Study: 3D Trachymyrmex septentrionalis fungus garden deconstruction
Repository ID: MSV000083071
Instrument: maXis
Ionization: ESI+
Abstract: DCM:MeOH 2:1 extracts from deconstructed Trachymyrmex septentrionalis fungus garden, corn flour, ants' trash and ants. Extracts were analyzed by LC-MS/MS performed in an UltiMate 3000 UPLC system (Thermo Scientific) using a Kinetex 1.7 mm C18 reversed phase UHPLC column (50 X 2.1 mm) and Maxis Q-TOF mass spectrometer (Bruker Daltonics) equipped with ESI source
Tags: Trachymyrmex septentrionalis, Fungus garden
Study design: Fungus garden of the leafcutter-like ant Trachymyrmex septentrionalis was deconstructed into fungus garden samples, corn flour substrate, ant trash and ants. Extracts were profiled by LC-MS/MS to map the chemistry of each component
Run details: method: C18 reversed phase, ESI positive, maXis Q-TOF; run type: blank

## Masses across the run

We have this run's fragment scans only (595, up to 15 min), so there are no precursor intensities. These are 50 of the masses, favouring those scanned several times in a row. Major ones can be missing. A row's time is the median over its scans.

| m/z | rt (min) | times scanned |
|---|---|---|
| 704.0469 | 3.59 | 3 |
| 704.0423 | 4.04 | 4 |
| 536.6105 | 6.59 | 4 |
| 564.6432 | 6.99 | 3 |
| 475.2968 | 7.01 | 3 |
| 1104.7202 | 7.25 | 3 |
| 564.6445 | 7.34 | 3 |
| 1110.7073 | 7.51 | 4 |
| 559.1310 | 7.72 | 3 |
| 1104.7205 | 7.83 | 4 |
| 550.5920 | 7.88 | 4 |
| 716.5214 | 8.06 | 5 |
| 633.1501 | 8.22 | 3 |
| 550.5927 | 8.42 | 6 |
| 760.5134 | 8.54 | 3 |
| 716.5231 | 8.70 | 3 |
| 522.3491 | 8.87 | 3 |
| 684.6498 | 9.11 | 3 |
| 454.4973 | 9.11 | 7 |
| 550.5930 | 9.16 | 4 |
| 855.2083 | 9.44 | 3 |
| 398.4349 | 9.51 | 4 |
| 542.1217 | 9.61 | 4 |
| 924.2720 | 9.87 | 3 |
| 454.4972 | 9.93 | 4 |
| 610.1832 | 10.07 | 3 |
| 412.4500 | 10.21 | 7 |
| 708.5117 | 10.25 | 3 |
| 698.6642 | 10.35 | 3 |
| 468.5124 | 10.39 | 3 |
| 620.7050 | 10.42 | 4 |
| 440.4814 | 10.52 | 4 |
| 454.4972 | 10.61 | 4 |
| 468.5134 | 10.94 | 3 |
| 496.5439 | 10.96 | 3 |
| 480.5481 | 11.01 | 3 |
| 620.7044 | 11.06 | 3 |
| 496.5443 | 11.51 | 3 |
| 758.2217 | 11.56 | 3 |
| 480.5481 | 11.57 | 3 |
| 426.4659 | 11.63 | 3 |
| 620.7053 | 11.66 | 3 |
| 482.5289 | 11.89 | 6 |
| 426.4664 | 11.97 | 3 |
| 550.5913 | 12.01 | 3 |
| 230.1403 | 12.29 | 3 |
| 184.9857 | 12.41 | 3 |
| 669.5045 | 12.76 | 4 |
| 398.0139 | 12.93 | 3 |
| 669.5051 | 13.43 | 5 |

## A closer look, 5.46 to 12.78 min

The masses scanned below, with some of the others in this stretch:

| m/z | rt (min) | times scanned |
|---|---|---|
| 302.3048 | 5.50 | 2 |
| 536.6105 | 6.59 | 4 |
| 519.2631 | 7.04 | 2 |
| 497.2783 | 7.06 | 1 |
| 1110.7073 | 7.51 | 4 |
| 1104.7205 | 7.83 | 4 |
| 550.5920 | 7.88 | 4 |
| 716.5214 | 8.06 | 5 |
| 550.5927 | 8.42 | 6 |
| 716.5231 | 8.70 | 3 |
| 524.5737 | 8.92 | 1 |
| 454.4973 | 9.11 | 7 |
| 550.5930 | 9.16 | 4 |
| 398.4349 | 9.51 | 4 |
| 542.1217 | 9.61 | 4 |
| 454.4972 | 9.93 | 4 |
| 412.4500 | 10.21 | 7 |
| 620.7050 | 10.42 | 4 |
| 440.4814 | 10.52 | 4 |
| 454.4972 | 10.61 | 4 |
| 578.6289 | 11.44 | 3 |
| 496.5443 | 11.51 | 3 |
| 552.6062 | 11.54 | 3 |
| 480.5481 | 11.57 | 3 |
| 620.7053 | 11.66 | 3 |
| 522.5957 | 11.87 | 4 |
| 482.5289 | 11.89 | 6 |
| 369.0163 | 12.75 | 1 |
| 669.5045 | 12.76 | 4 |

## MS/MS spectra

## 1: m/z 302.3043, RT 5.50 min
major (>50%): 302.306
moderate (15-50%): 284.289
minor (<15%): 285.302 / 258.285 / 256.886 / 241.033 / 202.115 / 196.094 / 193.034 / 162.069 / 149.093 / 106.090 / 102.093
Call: Tentative composition C18H40NO2+.

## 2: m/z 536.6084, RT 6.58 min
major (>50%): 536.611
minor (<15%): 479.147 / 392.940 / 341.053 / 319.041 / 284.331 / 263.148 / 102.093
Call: Tentative composition C37H78N+. This scan alone may not settle the call.

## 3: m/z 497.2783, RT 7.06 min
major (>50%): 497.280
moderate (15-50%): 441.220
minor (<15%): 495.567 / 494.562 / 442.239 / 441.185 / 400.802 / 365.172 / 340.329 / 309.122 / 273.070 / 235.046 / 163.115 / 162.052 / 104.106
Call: [M+H]+ of C24H40N4O5S; best candidate, uncertain: Cc1c(C)c(S(=O)(=O)NC(N)=NCCCC(N)C(=O)OC(C)(C)C)c(C)c2c1OC(C)(C)CC2. This scan alone may not settle the call.
Chance of each structure for C24H40N4O5S [M+H]+:
  Cc1c(C)c(S(=O)(=O)NC(N)=NCCCC(N)C(=O)OC(C)(C)C)c(C)c2c1OC(C)(C)CC2, p=0.54
  not listed, p=0.46
Annotated peaks:
  m/z 162.052 C4H8N3O4+
  m/z 163.115 C8H19OS+
  m/z 365.172 C22H25N2OS+
  m/z 441.220 C20H33N4O5S+ loss of C4H8
  m/z 442.239 C21H36N3O5S+ loss of C3H5N
  m/z 497.280 precursor

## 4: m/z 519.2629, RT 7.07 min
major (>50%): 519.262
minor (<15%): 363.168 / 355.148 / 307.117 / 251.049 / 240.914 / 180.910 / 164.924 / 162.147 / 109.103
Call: Comes out with scan 3, and the two masses fit one molecule, C24H40N4O5S, as [M+H]+ there and [M+Na]+ here. That would make the ion C24H40N4NaO5S+.

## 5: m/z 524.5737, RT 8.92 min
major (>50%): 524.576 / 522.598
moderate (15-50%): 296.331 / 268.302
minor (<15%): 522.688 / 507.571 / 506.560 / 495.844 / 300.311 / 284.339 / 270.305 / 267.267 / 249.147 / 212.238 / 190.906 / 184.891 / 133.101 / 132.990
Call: Likely formula C35H73NO ([M+H]+, ion C35H74NO+).

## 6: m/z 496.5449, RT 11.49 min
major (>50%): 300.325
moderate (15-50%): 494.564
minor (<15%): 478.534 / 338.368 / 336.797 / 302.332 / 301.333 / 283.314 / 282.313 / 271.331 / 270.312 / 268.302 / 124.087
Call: The ion is C33H70NO+. This scan alone may not settle the call.

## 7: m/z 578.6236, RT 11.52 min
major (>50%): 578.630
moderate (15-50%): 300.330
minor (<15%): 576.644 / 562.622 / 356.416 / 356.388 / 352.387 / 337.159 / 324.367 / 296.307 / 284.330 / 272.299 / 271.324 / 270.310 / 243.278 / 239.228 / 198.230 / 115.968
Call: Tentative composition C39H80NO+.

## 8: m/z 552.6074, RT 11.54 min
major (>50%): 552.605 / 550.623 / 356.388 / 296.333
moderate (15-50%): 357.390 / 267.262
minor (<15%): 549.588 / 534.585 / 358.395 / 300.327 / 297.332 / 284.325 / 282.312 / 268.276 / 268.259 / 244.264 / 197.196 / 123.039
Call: Tentative composition C37H78NO+.
Annotated peaks:
  m/z 244.264 C15H34NO+
  m/z 296.333 C20H42N+
  m/z 300.327 C19H42NO+
  m/z 356.388 C23H50NO+
  m/z 552.605 precursor

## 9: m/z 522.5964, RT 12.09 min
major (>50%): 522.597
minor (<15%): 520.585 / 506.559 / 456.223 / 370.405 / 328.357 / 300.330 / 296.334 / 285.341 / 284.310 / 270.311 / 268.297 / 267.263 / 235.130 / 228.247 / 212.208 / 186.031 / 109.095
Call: Tentative composition C36H76N+.

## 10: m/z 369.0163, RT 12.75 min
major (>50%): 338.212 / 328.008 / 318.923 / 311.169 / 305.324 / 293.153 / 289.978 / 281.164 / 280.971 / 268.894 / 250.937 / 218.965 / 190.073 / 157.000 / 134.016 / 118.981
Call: Tentative composition C12H16KN2O5P2+.

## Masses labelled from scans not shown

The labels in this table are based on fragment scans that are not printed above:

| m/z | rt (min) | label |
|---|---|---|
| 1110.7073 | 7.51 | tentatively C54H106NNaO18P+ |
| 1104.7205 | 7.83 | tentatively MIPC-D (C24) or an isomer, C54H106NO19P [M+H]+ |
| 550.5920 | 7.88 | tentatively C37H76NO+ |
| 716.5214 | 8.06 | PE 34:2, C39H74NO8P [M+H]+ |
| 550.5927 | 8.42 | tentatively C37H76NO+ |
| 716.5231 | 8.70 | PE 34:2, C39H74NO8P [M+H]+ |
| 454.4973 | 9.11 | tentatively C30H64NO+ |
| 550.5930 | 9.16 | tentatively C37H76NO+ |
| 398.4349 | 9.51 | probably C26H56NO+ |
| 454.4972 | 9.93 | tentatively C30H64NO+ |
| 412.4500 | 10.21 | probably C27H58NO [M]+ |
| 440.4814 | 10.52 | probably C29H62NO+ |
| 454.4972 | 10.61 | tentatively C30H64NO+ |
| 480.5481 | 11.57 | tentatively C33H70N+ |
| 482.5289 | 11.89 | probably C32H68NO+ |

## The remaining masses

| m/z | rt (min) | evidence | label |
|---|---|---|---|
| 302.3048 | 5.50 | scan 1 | tentatively C18H40NO2+ |
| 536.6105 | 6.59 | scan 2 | tentatively C37H78N+ |
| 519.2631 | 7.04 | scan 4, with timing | probably [M+Na]+ of the molecule that gives 497.2783 (C24H40N4O5S) |
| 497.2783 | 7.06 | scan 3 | tentatively Cc1c(C)c(S(=O)(=O)NC(N)=NCCCC(N)C(=O)OC(C)(C)C)c(C)c2c1OC(C)(C)CC2, C24H40N4O5S [M+H]+ |
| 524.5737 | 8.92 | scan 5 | probably C35H73NO [M+H]+ |
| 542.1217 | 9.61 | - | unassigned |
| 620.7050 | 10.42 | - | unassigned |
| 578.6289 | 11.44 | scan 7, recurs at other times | tentatively C39H80NO+ (perhaps background, or a peak's tail) |
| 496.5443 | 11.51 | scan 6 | probably C33H70NO+ |
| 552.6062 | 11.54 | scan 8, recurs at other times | tentatively C37H78NO+ (perhaps background, or a peak's tail) |
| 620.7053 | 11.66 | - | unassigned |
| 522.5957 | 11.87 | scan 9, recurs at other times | tentatively C36H76N+ (perhaps background, or a peak's tail) |
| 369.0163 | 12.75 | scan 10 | tentatively C12H16KN2O5P2+ |
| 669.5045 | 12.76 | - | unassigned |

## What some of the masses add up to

- At 7.06 min, 2 masses probably come from one molecule, tentatively Cc1c(C)c(S(=O)(=O)NC(N)=NCCCC(N)C(=O)OC(C)(C)C)c(C)c2c1OC(C)(C)CC2 (C24H40N4O5S): 497.2783 [M+H]+ and 519.2631 [M+Na]+.